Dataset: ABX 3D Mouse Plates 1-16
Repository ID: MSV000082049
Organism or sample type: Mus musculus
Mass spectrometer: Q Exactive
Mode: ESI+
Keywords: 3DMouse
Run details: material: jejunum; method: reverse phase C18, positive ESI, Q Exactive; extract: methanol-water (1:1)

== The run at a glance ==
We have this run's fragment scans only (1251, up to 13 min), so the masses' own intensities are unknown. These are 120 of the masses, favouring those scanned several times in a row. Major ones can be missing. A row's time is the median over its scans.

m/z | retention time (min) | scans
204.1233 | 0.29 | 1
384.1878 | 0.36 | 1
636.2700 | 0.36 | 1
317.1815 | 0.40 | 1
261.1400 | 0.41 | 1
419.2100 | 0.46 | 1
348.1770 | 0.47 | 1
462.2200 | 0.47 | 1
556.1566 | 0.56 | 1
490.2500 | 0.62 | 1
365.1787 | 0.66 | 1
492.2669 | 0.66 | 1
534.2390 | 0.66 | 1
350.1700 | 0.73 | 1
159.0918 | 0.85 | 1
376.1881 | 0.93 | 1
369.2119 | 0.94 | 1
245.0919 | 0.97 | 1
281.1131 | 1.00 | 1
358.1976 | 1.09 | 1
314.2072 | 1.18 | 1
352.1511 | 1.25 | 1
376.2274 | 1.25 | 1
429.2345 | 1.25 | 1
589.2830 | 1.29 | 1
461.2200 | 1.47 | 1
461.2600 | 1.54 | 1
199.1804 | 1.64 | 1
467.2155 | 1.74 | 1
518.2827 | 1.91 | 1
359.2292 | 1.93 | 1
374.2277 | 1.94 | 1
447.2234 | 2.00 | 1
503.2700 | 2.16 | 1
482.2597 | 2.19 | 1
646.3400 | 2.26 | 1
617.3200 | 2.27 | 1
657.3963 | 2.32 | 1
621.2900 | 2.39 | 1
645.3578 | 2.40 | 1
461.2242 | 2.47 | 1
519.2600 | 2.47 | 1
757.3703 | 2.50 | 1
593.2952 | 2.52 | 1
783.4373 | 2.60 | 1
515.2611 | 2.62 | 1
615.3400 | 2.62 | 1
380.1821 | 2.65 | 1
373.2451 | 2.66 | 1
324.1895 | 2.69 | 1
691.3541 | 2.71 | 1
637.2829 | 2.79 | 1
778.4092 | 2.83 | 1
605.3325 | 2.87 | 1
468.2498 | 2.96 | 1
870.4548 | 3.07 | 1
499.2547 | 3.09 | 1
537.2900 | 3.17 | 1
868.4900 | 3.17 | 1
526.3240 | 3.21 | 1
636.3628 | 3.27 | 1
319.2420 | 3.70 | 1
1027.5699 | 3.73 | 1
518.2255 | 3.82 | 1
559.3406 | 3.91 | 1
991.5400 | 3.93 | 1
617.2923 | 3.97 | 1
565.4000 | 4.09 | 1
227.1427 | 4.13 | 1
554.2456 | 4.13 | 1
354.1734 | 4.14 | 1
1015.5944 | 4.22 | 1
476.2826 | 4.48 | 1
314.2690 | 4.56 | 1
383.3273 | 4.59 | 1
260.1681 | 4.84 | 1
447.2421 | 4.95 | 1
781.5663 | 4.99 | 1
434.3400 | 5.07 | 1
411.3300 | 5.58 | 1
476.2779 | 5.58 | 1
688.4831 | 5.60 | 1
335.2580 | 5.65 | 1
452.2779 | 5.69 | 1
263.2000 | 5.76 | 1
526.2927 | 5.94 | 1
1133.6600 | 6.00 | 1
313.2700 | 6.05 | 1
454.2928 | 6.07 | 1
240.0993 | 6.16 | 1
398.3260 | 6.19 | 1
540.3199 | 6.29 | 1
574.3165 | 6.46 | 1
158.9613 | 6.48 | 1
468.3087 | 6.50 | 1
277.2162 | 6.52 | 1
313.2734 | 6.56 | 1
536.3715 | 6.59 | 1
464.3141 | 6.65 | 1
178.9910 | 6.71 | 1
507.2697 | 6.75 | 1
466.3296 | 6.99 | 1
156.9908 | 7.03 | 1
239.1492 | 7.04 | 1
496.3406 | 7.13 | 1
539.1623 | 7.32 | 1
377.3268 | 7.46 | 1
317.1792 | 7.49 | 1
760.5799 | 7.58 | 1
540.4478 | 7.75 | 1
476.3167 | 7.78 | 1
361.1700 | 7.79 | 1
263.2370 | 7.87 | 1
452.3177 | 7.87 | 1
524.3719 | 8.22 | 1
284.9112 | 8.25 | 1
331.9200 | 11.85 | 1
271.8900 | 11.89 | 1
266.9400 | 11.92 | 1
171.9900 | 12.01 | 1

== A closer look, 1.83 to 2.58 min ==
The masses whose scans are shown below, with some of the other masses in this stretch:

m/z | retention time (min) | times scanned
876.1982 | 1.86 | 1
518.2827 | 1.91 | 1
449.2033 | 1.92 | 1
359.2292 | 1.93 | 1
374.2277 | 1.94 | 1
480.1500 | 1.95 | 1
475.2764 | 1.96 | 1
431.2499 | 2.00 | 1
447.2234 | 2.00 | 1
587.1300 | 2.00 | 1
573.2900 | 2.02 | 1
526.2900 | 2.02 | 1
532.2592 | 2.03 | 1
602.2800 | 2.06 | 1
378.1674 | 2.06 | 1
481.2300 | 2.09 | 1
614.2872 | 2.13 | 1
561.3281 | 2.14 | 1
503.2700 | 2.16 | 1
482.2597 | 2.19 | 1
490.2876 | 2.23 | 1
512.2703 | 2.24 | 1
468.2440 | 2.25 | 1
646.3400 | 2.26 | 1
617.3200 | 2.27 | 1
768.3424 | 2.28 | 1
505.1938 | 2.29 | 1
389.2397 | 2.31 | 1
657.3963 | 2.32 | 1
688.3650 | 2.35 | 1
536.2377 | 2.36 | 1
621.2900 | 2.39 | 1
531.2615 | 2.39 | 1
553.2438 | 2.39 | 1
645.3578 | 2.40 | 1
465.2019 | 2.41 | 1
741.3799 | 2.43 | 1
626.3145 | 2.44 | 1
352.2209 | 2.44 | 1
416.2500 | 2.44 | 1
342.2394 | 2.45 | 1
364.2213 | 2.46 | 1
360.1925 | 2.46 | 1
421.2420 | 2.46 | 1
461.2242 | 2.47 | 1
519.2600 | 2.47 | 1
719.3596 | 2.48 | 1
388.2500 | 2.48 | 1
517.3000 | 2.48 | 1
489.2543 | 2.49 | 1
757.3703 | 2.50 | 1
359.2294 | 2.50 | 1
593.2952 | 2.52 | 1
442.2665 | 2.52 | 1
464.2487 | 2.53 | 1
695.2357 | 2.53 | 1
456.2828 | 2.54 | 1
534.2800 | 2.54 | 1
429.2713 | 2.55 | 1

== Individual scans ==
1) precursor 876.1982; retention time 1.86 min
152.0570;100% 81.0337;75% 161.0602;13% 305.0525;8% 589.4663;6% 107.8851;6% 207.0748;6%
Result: Likely formula C30H39N9O18P2 ([M+H]+, ion C30H40N9O18P2+). Estimated probability 0.83. Class: Pyrimidine nucleotides.
Possible structures for C30H39N9O18P2 [M+H]+ (probability): Cc1cn(C2CC(OP(=O)(O)OCC3OC(n4cc(C)c(=O)[nH]c4=O)CC3OP(=O)(O)OCC3OC(n4cnc5c(=O)[nH]c(N)nc54)CC3O)C(CO)O2)c(=O)[nH]c1=O 0.16; Cc1cn(C2CC(O)C(COP(=O)(O)OC3CC(n4cnc5c(=O)[nH]c(N)nc54)OC3COP(=O)(O)OC3CC(n4cc(C)c(=O)[nH]c4=O)OC3CO)O2)c(=O)[nH]c1=O 0.12; Cc1cn(C2CC(O)C(COP(=O)(O)OC3CC(n4cc(C)c(=O)[nH]c4=O)OC3COP(=O)(O)OC3CC(n4cnc5c(=O)[nH]c(N)nc54)OC3CO)O2)c(=O)[nH]c1=O (in silico) 0.03; not listed 0.69
Peak formulas, by exact mass: 81.0337 = C5H5O+; 152.0570 = C5H6N5O+

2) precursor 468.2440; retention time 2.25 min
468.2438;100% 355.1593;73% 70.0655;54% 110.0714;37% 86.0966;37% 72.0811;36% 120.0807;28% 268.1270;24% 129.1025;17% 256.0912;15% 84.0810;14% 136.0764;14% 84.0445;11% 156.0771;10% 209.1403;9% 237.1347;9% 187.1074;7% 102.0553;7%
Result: Best ion formula, uncertain: C19H35N5NaO7+. This ion alone may not settle the call. Estimated probability 0.73.
Peak formulas, by exact mass: 70.0655 = C4H8N+; 72.0811 = C4H10N+; 84.0445 = C4H6NO+; 84.0810 = C5H10N+; 86.0966 = C5H12N+; 102.0553 = C4H8NO2+; 110.0714 = C5H8N3+; 120.0807 = C8H10N+; 129.1025 = C6H13N2O+; 136.0764 = C8H10NO+; 156.0771 = C6H10N3O2+; 187.1074 = C8H15N2O3+; 209.1403 = C10H17N4O+; 256.0912 = C8H15N3NaO5+; 268.1270 = C10H19N3NaO4+; 355.1593 = C13H24N4NaO6+; 468.2438 = C19H35N5NaO7+ (precursor)

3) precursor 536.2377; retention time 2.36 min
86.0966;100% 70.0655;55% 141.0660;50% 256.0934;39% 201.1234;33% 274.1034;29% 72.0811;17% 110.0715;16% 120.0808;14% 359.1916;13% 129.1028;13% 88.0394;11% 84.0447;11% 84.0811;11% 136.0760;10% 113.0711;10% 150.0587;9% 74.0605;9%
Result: Likely formula C21H37N5O9S ([M+H]+, ion C21H38N5O9S+). Estimated probability 0.82.
Possible structures for C21H37N5O9S [M+H]+ (probability): CCC(C)C(NC(=O)C(CC(=O)O)NC(=O)C(NC(=O)CN)C(C)O)C(=O)NC(CCSC)C(=O)O (in silico) 0.16; not listed 0.84
Peak formulas, by exact mass: 70.0655 = C4H8N+; 72.0811 = C4H10N+; 74.0605 = C3H8NO+; 84.0447 = C4H6NO+; 84.0811 = C5H10N+; 86.0966 = C5H12N+; 88.0394 = C3H6NO2+; 110.0715 = C5H8N3+; 113.0711 = C5H9N2O+; 120.0808 = C8H10N+; 129.1028 = C6H13N2O+; 136.0760 = C8H10NO+; 141.0660 = C6H9N2O2+; 150.0587 = C5H12NO2S+; 201.1234 = C9H17N2O3+; 256.0934 = C10H14N3O5+; 274.1034 = C10H16N3O6+

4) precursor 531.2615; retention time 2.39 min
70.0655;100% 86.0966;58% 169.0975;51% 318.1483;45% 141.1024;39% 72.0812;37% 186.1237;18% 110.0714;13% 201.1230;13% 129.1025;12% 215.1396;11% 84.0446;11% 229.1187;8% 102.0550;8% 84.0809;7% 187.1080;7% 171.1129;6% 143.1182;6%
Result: Best ion formula, uncertain: C22H39N6O7S+. Estimated probability 0.70.
Possible structures for C22H38N6O7S [M+H]+ (probability): CSCCC(NC(=O)C(C)NC(=O)C1CCCN1C(=O)C(NC(=O)C(N)CC(N)=O)C(C)C)C(=O)O (in silico) 0.17; not listed 0.83
Peak formulas, by exact mass: 70.0655 = C4H8N+; 72.0812 = C4H10N+; 84.0446 = C4H6NO+; 84.0809 = C5H10N+; 86.0966 = C5H12N+; 102.0550 = C4H8NO2+; 110.0714 = C5H8N3+; 129.1025 = C6H13N2O+; 141.1024 = C7H13N2O+; 143.1182 = C7H15N2O+; 169.0975 = C8H13N2O2+; 171.1129 = C8H15N2O2+; 186.1237 = C8H16N3O2+; 187.1080 = C8H15N2O3+; 201.1230 = C9H17N2O3+; 215.1396 = C10H19N2O3+; 229.1187 = C10H17N2O4+

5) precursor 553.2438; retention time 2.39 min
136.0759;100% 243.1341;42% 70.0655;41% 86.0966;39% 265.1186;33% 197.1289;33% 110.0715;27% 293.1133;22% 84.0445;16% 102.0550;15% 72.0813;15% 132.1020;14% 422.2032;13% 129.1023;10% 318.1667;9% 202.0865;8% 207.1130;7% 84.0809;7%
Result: By mass alone: 136.0759 C8H10NO+, 132.1020 C6H14NO2+, 129.1023 C6H13N2O+, 110.0715 C5H8N3+, 102.0550 C4H8NO2+, 86.0966 C5H12N+, 84.0809 C5H10N+, 84.0445 C4H6NO+, 72.0813 C4H10N+, 70.0655 C4H8N+. Possible markers: 136.0759 (tyrosine immonium), 110.0715 (histidine immonium), 86.0966 (leucine or isoleucine immonium). Formula candidates: C24H37N6O7S+ 0.13. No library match.

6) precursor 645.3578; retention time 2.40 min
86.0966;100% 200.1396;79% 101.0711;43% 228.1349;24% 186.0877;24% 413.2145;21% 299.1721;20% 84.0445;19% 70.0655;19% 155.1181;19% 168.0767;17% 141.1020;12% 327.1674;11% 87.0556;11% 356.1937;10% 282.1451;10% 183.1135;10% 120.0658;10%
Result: Best ion formula, uncertain: C27H49N8O10+. This ion alone may not settle the call. Estimated probability 0.77.
Peak formulas, by exact mass: 70.0655 = C4H8N+; 84.0445 = C4H6NO+; 86.0966 = C5H12N+; 87.0556 = C3H7N2O+; 101.0711 = C4H9N2O+; 120.0658 = C4H10NO3+; 141.1020 = C7H13N2O+; 155.1181 = C8H15N2O+; 168.0767 = C7H10N3O2+; 183.1135 = C9H15N2O2+; 186.0877 = C7H12N3O3+; 200.1396 = C9H18N3O2+; 228.1349 = C10H18N3O3+; 282.1451 = C13H20N3O4+; 356.1937 = C15H26N5O5+

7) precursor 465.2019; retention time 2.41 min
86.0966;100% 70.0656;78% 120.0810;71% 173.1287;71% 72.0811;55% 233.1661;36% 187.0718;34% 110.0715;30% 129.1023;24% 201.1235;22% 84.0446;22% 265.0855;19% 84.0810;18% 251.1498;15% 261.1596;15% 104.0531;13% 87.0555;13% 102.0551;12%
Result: Formula candidates: C26H29N2O6+ 0.70; C18H33N4O8S+ 0.19. Top candidate: [M+H]+ of C26H28N2O6. Assuming C26H29N2O6+: assigned ions: 265.0855 C17H13O3+, 261.1596 C15H21N2O2+, 233.1661 C14H21N2O+, 201.1235 C9H17N2O3+, 187.0718 C7H11N2O4+, 173.1287 C8H17N2O2+, 129.1023 C6H13N2O+, 120.0810 C8H10N+, 102.0551 C4H8NO2+, 87.0555 C3H7N2O+, 86.0966 C5H12N+, 84.0810 C5H10N+, 84.0446 C4H6NO+, 72.0811 C4H10N+, 70.0656 C4H8N+. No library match.

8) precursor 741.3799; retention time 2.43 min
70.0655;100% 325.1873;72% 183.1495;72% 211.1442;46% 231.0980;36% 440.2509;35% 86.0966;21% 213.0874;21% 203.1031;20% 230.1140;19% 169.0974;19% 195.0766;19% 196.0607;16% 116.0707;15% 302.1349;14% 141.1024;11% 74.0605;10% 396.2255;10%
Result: Likely formula C32H52N8O12 ([M+H]+, ion C32H53N8O12+). Estimated probability 0.70.
Possible structures for C32H52N8O12 [M+H]+ (probability): CC(C)CC(NC(=O)C1CCCN1C(=O)C(C)NC(=O)C(CCC(=O)O)NC(=O)C(N)C(C)O)C(=O)NC(CC(N)=O)C(=O)N1CCCC1C(=O)O (in silico) 0.12; not listed 0.88
Peak formulas, by exact mass: 70.0655 = C4H8N+; 74.0605 = C3H8NO+; 86.0966 = C5H12N+; 116.0707 = C5H10NO2+; 141.1024 = C7H13N2O+; 169.0974 = C8H13N2O2+; 183.1495 = C10H19N2O+; 195.0766 = C9H11N2O3+; 196.0607 = C9H10NO4+; 203.1031 = C8H15N2O4+; 211.1442 = C11H19N2O2+; 213.0874 = C9H13N2O4+; 230.1140 = C9H16N3O4+; 231.0980 = C9H15N2O5+; 302.1349 = C12H20N3O6+; 396.2255 = C18H30N5O5+

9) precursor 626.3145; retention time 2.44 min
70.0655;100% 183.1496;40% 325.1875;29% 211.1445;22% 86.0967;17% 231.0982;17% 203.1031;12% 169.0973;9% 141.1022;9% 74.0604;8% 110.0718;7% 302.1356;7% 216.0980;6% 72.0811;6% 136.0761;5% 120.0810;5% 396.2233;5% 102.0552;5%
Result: By mass alone: 169.0973 C8H13N2O2+, 141.1022 C7H13N2O+, 136.0761 C8H10NO+, 86.0967 C5H12N+, 74.0604 C3H8NO+, 72.0811 C4H10N+, 70.0655 C4H8N+. Possible markers: 86.0967 (leucine or isoleucine immonium), 70.0655 (proline immonium). No confident formula. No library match.

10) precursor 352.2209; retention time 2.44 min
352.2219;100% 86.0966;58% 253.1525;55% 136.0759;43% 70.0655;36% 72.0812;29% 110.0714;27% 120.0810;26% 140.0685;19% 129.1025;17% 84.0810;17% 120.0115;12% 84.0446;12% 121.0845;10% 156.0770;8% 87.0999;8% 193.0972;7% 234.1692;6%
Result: Likely formula C16H31N3O4 ([M+Na]+, ion C16H31N3NaO4+). Estimated probability 0.71.
Possible structures for C16H31N3O4 [M+Na]+ (probability): Val-Val-Ile, CCC(C)C(NC(=O)C(NC(=O)C(N)C(C)C)C(C)C)C(=O)O 0.10; Val-Val-Leu, CC(C)CC(NC(=O)C(NC(=O)C(N)C(C)C)C(C)C)C(=O)O 0.03; not listed 0.87
Peak formulas, by exact mass: 70.0655 = C4H8N+; 72.0812 = C4H10N+; 84.0446 = C4H6NO+; 84.0810 = C5H10N+; 86.0966 = C5H12N+; 110.0714 = C5H8N3+; 120.0810 = C8H10N+; 129.1025 = C6H13N2O+; 136.0759 = C8H10NO+; 140.0685 = C5H11NNaO2+; 156.0770 = C6H10N3O2+; 193.0972 = C10H13N2O2+; 253.1525 = C11H22N2NaO3+ (loss of C5H9NO); 352.2219 = C16H31N3NaO4+ (precursor)

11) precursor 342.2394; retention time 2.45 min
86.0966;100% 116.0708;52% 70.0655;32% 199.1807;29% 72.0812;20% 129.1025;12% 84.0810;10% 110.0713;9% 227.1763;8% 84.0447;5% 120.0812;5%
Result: [M+H]+ of C17H31N3O4; a weak lead is Ile-Ile-Pro, CCC(C)C(N)C(=O)NC(C(=O)N1CCCC1C(=O)O)C(C)CC or something close to it. Estimated probability 0.52.
Possible structures for C17H31N3O4 [M+H]+ (probability): Ile-Ile-Pro, CCC(C)C(N)C(=O)NC(C(=O)N1CCCC1C(=O)O)C(C)CC 0.25; Ile-Leu-Pro, CCC(C)C(N)C(=O)NC(CC(C)C)C(=O)N1CCCC1C(=O)O 0.08; Leu-Ile-Pro, CCC(C)C(NC(=O)C(N)CC(C)C)C(=O)N1CCCC1C(=O)O 0.05; Leu-Leu-Pro, CC(C)CC(N)C(=O)NC(CC(C)C)C(=O)N1CCCC1C(=O)O 0.05; not listed 0.57
Peak formulas, by exact mass: 70.0655 = C4H8N+; 72.0812 = C4H10N+; 84.0447 = C4H6NO+; 84.0810 = C5H10N+; 86.0966 = C5H12N+; 110.0713 = C5H8N3+; 116.0708 = C5H10NO2+; 120.0812 = C8H10N+; 129.1025 = C6H13N2O+; 199.1807 = C11H23N2O+; 227.1763 = C12H23N2O2+

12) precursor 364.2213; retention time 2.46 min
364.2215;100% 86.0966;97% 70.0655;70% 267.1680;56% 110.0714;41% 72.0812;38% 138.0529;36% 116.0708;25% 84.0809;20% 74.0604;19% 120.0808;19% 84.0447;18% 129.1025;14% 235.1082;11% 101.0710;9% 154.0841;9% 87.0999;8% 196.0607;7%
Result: Comes out with scan 11, and together they fit one molecule, C17H31N3O4, as [M+H]+ there and [M+Na]+ here. That would make the ion C17H31N3NaO4+.
Peak formulas, by exact mass: 70.0655 = C4H8N+; 72.0812 = C4H10N+; 74.0604 = C3H8NO+; 84.0447 = C4H6NO+; 84.0809 = C5H10N+; 86.0966 = C5H12N+; 101.0710 = C4H9N2O+; 110.0714 = C5H8N3+; 116.0708 = C5H10NO2+; 120.0808 = C8H10N+; 129.1025 = C6H13N2O+; 138.0529 = C5H9NNaO2+; 154.0841 = C6H13NNaO2+; 196.0607 = C9H10NO4+; 267.1680 = C12H24N2NaO3+ (loss of C5H7NO); 364.2215 = C17H31N3NaO4+ (precursor)

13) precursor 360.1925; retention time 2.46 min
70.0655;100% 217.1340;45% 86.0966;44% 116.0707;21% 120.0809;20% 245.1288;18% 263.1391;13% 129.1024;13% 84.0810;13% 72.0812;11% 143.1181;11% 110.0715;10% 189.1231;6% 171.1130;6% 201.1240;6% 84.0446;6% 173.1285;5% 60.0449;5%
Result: Likely formula C19H25N3O4 ([M+H]+, ion C19H26N3O4+). Estimated probability 0.88.
Possible structures for C19H25N3O4 [M+H]+ (probability): Pro-Phe-Pro, O=C(NC(Cc1ccccc1)C(=O)N1CCCC1C(=O)O)C1CCCN1 0.49; Phe-Pro-Pro, NC(Cc1ccccc1)C(=O)N1CCCC1C(=O)N1CCCC1C(=O)O 0.06; not listed 0.45
Peak formulas, by exact mass: 60.0449 = C2H6NO+; 70.0655 = C4H8N+; 72.0812 = C4H10N+; 84.0446 = C4H6NO+; 84.0810 = C5H10N+; 86.0966 = C5H12N+; 110.0715 = C5H8N3+; 116.0707 = C5H10NO2+; 120.0809 = C8H10N+; 129.1024 = C6H13N2O+; 143.1181 = C7H15N2O+; 171.1130 = C8H15N2O2+; 173.1285 = C8H17N2O2+; 189.1231 = C8H17N2O3+; 201.1240 = C9H17N2O3+; 217.1340 = C13H17N2O+; 245.1288 = C14H17N2O2+; 263.1391 = C14H19N2O3+ (loss of C5H7NO)

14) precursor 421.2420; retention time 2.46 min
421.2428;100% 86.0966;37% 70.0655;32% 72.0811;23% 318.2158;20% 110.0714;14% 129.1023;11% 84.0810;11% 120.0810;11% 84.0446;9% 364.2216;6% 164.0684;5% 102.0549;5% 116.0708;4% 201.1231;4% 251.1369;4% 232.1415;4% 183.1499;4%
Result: Best ion formula, uncertain: C19H34N4NaO5+. This scan alone may not settle the call. Estimated probability 0.70.
Peak formulas, by exact mass: 70.0655 = C4H8N+; 72.0811 = C4H10N+; 84.0446 = C4H6NO+; 84.0810 = C5H10N+; 86.0966 = C5H12N+; 102.0549 = C4H8NO2+; 110.0714 = C5H8N3+; 116.0708 = C5H10NO2+; 120.0810 = C8H10N+; 129.1023 = C6H13N2O+; 164.0684 = C7H11NNaO2+; 183.1499 = C10H19N2O+; 201.1231 = C9H17N2O3+; 232.1415 = C11H19N3NaO+; 251.1369 = C11H20N2NaO3+; 318.2158 = C16H29N3NaO2+; 364.2216 = C17H31N3NaO4+ (loss of C2H3NO); 421.2428 = C19H34N4NaO5+ (precursor)

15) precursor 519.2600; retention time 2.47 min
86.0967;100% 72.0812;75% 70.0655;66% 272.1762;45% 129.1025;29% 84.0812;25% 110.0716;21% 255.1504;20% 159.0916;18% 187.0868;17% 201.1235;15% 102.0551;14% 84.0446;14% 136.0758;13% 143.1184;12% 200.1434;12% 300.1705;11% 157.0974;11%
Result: Best ion formula, uncertain: C21H39N6O7S+. This ion alone may not settle the call. Estimated probability 0.51.
Peak formulas, by exact mass: 70.0655 = C4H8N+; 72.0812 = C4H10N+; 84.0446 = C4H6NO+; 84.0812 = C5H10N+; 86.0967 = C5H12N+; 102.0551 = C4H8NO2+; 110.0716 = C5H8N3+; 129.1025 = C6H13N2O+; 136.0758 = C8H10NO+; 143.1184 = C7H15N2O+; 157.0974 = C7H13N2O2+; 159.0916 = C10H11N2+; 187.0868 = C11H11N2O+; 200.1434 = C14H18N+; 201.1235 = C9H17N2O3+; 255.1504 = C16H19N2O+; 272.1762 = C16H22N3O+; 300.1705 = C9H26N5O4S+

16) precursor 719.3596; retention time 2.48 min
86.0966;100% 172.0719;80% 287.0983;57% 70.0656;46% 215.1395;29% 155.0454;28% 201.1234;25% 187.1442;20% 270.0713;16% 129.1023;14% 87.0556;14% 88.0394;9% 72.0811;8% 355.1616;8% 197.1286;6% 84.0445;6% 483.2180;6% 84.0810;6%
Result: Best ion formula, uncertain: C29H51N8O13+. Estimated probability 0.69.
Peak formulas, by exact mass: 70.0656 = C4H8N+; 72.0811 = C4H10N+; 84.0445 = C4H6NO+; 84.0810 = C5H10N+; 86.0966 = C5H12N+; 87.0556 = C3H7N2O+; 88.0394 = C3H6NO2+; 129.1023 = C6H13N2O+; 155.0454 = C6H7N2O3+; 172.0719 = C6H10N3O3+; 187.1442 = C9H19N2O2+; 197.1286 = C10H17N2O2+; 201.1234 = C9H17N2O3+; 215.1395 = C10H19N2O3+; 270.0713 = C8H10N6O5+•

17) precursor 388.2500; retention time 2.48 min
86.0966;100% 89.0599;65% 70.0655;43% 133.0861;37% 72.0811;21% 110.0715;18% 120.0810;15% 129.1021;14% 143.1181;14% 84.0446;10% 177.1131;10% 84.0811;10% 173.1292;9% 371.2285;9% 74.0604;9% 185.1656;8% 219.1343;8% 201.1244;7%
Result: By mass alone: 173.1292 C8H17N2O2+, 143.1181 C7H15N2O+, 133.0861 C6H13O3+, 120.0810 C8H10N+, 110.0715 C5H8N3+, 89.0599 C4H9O2+, 86.0966 C5H12N+, 84.0811 C5H10N+, 84.0446 C4H6NO+, 74.0604 C3H8NO+, 72.0811 C4H10N+, 70.0655 C4H8N+. Possible markers: 133.0861 (polyethylene glycol unit), 110.0715 (histidine immonium), 89.0599 (polyethylene glycol unit). No confident formula. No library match.

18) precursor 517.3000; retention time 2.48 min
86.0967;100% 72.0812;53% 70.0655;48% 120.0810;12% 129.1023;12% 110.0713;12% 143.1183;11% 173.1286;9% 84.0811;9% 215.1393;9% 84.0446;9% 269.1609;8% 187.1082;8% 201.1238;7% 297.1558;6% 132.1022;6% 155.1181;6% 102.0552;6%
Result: Likely formula C22H40N6O8 ([M+H]+, ion C22H41N6O8+). This scan alone may not settle the call. Estimated probability 0.71.
Peak formulas, by exact mass: 70.0655 = C4H8N+; 72.0812 = C4H10N+; 84.0446 = C4H6NO+; 84.0811 = C5H10N+; 86.0967 = C5H12N+; 102.0552 = C4H8NO2+; 110.0713 = C5H8N3+; 120.0810 = C8H10N+; 129.1023 = C6H13N2O+; 132.1022 = C6H14NO2+; 143.1183 = C7H15N2O+; 155.1181 = C8H15N2O+; 173.1286 = C8H17N2O2+; 187.1082 = C8H15N2O3+; 201.1238 = C9H17N2O3+; 215.1393 = C10H19N2O3+

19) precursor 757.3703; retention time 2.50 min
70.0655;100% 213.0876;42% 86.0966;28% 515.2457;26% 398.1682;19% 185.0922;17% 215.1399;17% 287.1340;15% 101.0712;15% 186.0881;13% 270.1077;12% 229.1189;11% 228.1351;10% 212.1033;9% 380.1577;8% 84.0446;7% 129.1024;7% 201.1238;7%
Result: Best ion formula, uncertain: C32H53N8O13+. Estimated probability 0.69. Class: Polypeptides.
Peak formulas, by exact mass: 70.0655 = C4H8N+; 84.0446 = C4H6NO+; 86.0966 = C5H12N+; 101.0712 = C4H9N2O+; 129.1024 = C6H13N2O+; 185.0922 = C8H13N2O3+; 186.0881 = C7H12N3O3+; 201.1238 = C9H17N2O3+; 212.1033 = C9H14N3O3+; 213.0876 = C9H13N2O4+; 215.1399 = C10H19N2O3+; 228.1351 = C10H18N3O3+; 229.1189 = C10H17N2O4+; 270.1077 = C9H14N6O4+•; 287.1340 = C10H23O9+; 380.1577 = C16H22N5O6+; 398.1682 = C16H24N5O7+

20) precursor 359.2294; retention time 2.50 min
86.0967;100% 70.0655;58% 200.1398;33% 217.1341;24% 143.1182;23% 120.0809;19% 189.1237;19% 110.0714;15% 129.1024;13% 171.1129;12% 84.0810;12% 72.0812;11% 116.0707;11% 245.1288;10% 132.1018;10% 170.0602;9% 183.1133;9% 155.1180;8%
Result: [M+H]+ of C16H30N4O5; a weak lead is Asn-Leu-Ile, CCC(C)C(NC(=O)C(CC(C)C)NC(=O)C(N)CC(N)=O)C(=O)O or something close to it. This scan alone may not settle the call. Estimated probability 0.51.
Peak formulas, by exact mass: 70.0655 = C4H8N+; 72.0812 = C4H10N+; 84.0810 = C5H10N+; 86.0967 = C5H12N+; 110.0714 = C5H8N3+; 116.0707 = C5H10NO2+; 120.0809 = C8H10N+; 129.1024 = C6H13N2O+; 132.1018 = C6H14NO2+; 143.1182 = C7H15N2O+; 155.1180 = C8H15N2O+; 170.0602 = C11H8NO+; 171.1129 = C8H15N2O2+; 183.1133 = C9H15N2O2+; 189.1237 = C8H17N2O3+; 200.1398 = C9H18N3O2+; 217.1341 = C13H17N2O+; 245.1288 = C14H17N2O2+

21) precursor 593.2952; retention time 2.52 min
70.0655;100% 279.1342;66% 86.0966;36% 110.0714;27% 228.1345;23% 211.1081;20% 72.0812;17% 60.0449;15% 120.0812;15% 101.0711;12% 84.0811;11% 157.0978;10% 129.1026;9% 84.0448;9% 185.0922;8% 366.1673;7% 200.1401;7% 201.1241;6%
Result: Best ion formula, uncertain: C27H41N6O9+. This scan alone may not settle the call. Estimated probability 0.65.
Peak formulas, by exact mass: 60.0449 = C2H6NO+; 70.0655 = C4H8N+; 72.0812 = C4H10N+; 84.0448 = C4H6NO+; 84.0811 = C5H10N+; 86.0966 = C5H12N+; 101.0711 = C4H9N2O+; 110.0714 = C5H8N3+; 120.0812 = C8H10N+; 129.1026 = C6H13N2O+; 157.0978 = C7H13N2O2+; 185.0922 = C8H13N2O3+; 200.1401 = C9H18N3O2+; 201.1241 = C9H17N2O3+; 211.1081 = C10H15N2O3+; 228.1345 = C10H18N3O3+; 279.1342 = C14H19N2O4+; 366.1673 = C17H24N3O6+

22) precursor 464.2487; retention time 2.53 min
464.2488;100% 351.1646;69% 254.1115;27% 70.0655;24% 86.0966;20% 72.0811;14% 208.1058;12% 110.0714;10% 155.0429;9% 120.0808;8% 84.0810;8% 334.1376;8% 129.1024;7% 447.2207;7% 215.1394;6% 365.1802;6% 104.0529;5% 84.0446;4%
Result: Best ion formula, uncertain: C20H35N5NaO6+. Estimated probability 0.58.
Peak formulas, by exact mass: 70.0655 = C4H8N+; 72.0811 = C4H10N+; 84.0446 = C4H6NO+; 84.0810 = C5H10N+; 86.0966 = C5H12N+; 110.0714 = C5H8N3+; 120.0808 = C8H10N+; 129.1024 = C6H13N2O+; 155.0429 = C4H8N2NaO3+; 208.1058 = C8H15N3NaO2+; 215.1394 = C10H19N2O3+; 254.1115 = C9H17N3NaO4+; 334.1376 = C14H21N3NaO5+; 351.1646 = C14H24N4NaO5+; 365.1802 = C15H26N4NaO5+ (loss of C5H9NO); 447.2207 = C20H32N4NaO6+ (loss of NH3); 464.2488 = C20H35N5NaO6+ (precursor)

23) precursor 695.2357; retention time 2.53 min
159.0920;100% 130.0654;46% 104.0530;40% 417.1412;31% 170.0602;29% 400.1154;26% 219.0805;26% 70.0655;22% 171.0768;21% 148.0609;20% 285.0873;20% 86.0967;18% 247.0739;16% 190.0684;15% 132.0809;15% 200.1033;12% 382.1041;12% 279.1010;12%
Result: Likely formula C29H38N6O12S ([M+H]+, ion C29H39N6O12S+). Estimated probability 0.89.
Possible structures for C29H38N6O12S [M+H]+ (probability): CSCCC(NC(=O)C(CC(=O)O)NC(=O)C(CC(=O)O)NC(=O)C(N)Cc1c[nH]c2ccccc12)C(=O)NC(CCC(=O)O)C(=O)O (in silico) 0.23; not listed 0.77
Peak formulas, by exact mass: 70.0655 = C4H8N+; 86.0967 = C5H12N+; 104.0530 = C4H10NS+; 130.0654 = C9H8N+; 132.0809 = C9H10N+; 148.0609 = C5H10NO4+; 159.0920 = C10H11N2+; 171.0768 = C7H11N2O3+; 190.0684 = C11H12NS+; 200.1033 = C8H14N3O3+

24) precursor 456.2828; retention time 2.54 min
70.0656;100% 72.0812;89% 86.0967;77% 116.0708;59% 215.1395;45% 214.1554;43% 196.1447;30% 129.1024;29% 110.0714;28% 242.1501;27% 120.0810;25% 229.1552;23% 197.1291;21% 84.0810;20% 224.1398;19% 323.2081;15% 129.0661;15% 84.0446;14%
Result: [M+H]+ of C21H37N5O6; a weak lead is Gln-Leu-Val-Pro, CC(C)CC(NC(=O)C(N)CCC(N)=O)C(=O)NC(C(=O)N1CCCC1C(=O)O)C(C)C or something close to it. Estimated probability 0.52.
Possible structures for C21H37N5O6 [M+H]+ (probability): Gln-Leu-Val-Pro, CC(C)CC(NC(=O)C(N)CCC(N)=O)C(=O)NC(C(=O)N1CCCC1C(=O)O)C(C)C 0.40; CCC(C)C(NC(=O)C(N)CCC(N)=O)C(=O)NC(C(=O)N1CCCC1C(=O)O)C(C)C (in silico) 0.04; not listed 0.56
Peak formulas, by exact mass: 70.0656 = C4H8N+; 72.0812 = C4H10N+; 84.0446 = C4H6NO+; 84.0810 = C5H10N+; 86.0967 = C5H12N+; 110.0714 = C5H8N3+; 116.0708 = C5H10NO2+; 120.0810 = C8H10N+; 129.0661 = C5H9N2O2+; 129.1024 = C6H13N2O+; 196.1447 = C10H18N3O+; 197.1291 = C10H17N2O2+; 214.1554 = C10H20N3O2+; 215.1395 = C10H19N2O3+; 224.1398 = C11H18N3O2+; 229.1552 = C11H21N2O3+; 242.1501 = C11H20N3O3+; 323.2081 = C16H27N4O3+

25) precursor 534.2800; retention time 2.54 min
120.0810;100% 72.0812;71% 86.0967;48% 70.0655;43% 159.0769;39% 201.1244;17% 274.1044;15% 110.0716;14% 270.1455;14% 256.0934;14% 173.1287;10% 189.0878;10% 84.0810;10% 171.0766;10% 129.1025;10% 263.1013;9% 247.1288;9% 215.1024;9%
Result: By mass alone: 173.1287 C8H17N2O2+, 171.0766 C7H11N2O3+, 159.0769 C6H11N2O3+, 129.1025 C6H13N2O+, 120.0810 C8H10N+, 110.0716 C5H8N3+, 86.0967 C5H12N+, 84.0810 C5H10N+, 72.0812 C4H10N+, 70.0655 C4H8N+. Possible markers: 120.0810 (phenylalanine immonium), 86.0967 (leucine or isoleucine immonium), 70.0655 (proline immonium). No confident formula. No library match.

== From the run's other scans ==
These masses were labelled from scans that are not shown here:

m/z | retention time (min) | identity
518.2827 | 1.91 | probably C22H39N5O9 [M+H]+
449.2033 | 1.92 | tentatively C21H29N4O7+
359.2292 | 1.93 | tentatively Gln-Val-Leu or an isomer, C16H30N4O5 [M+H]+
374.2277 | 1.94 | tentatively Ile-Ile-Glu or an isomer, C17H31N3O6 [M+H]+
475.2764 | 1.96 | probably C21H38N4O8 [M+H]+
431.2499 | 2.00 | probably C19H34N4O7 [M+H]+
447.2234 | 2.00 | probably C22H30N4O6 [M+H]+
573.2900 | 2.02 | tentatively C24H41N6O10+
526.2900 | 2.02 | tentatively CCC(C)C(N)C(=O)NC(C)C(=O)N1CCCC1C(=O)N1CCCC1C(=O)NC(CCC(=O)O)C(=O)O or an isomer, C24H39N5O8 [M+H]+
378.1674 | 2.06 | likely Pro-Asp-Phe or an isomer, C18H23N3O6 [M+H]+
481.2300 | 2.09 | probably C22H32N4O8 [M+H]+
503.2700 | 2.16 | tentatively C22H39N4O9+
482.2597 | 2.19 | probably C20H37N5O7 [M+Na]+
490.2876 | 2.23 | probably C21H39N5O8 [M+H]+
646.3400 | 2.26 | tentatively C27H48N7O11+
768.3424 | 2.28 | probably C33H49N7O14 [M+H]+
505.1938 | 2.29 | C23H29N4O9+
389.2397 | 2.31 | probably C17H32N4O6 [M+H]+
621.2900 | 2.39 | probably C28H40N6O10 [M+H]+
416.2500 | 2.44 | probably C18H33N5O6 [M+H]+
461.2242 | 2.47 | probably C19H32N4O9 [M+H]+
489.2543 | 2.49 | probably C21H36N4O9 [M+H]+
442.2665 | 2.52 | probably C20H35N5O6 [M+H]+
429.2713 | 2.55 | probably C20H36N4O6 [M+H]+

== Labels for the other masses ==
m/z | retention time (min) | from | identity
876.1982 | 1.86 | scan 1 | probably C30H39N9O18P2 [M+H]+
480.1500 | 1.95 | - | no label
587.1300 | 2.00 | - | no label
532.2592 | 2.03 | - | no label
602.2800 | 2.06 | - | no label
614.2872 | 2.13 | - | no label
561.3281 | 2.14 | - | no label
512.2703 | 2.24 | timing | probably [M+Na]+ of the molecule that gives 490.2876 (C21H39N5O8)
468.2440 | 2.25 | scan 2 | tentatively C19H35N5NaO7+
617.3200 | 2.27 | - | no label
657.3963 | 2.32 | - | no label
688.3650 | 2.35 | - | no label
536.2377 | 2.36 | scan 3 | probably C21H37N5O9S [M+H]+
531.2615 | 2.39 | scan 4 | tentatively C22H39N6O7S+
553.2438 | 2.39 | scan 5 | no label
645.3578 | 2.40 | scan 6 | tentatively C27H49N8O10+
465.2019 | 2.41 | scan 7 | no label
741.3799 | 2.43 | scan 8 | probably C32H52N8O12 [M+H]+
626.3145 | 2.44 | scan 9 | no label
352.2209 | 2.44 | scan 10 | probably C16H31N3O4 [M+Na]+
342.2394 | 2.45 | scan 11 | tentatively Ile-Ile-Pro or an isomer, C17H31N3O4 [M+H]+
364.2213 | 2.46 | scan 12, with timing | probably [M+Na]+ of the molecule that gives 342.2394 (tentatively Ile-Ile-Pro or an isomer)
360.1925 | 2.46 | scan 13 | probably C19H25N3O4 [M+H]+
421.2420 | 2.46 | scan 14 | tentatively C19H34N4NaO5+
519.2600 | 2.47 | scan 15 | tentatively C21H39N6O7S+
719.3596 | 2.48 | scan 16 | tentatively C29H51N8O13+
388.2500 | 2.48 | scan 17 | no label
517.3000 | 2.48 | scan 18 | probably C22H40N6O8 [M+H]+
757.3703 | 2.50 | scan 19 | tentatively C32H53N8O13+
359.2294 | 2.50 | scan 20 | tentatively Asn-Leu-Ile or an isomer, C16H30N4O5 [M+H]+
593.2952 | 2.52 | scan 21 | tentatively C27H41N6O9+
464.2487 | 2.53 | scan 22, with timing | probably [M+Na]+ of the molecule that gives 442.2665 (C20H35N5O6)
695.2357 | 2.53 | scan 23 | probably C29H38N6O12S [M+H]+
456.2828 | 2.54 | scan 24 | tentatively Gln-Leu-Val-Pro or an isomer, C21H37N5O6 [M+H]+
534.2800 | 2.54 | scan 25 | no label

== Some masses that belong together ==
- At 2.23 min, 2 masses probably come from one molecule, C21H39N5O8: 490.2876 [M+H]+ and 512.2703 [M+Na]+.
- At 2.45 min, 2 masses probably come from one molecule, tentatively Ile-Ile-Pro or an isomer (C17H31N3O4): 342.2394 [M+H]+ and 364.2213 [M+Na]+.
- At 2.52 min, 2 masses probably come from one molecule, C20H35N5O6: 442.2665 [M+H]+ and 464.2487 [M+Na]+.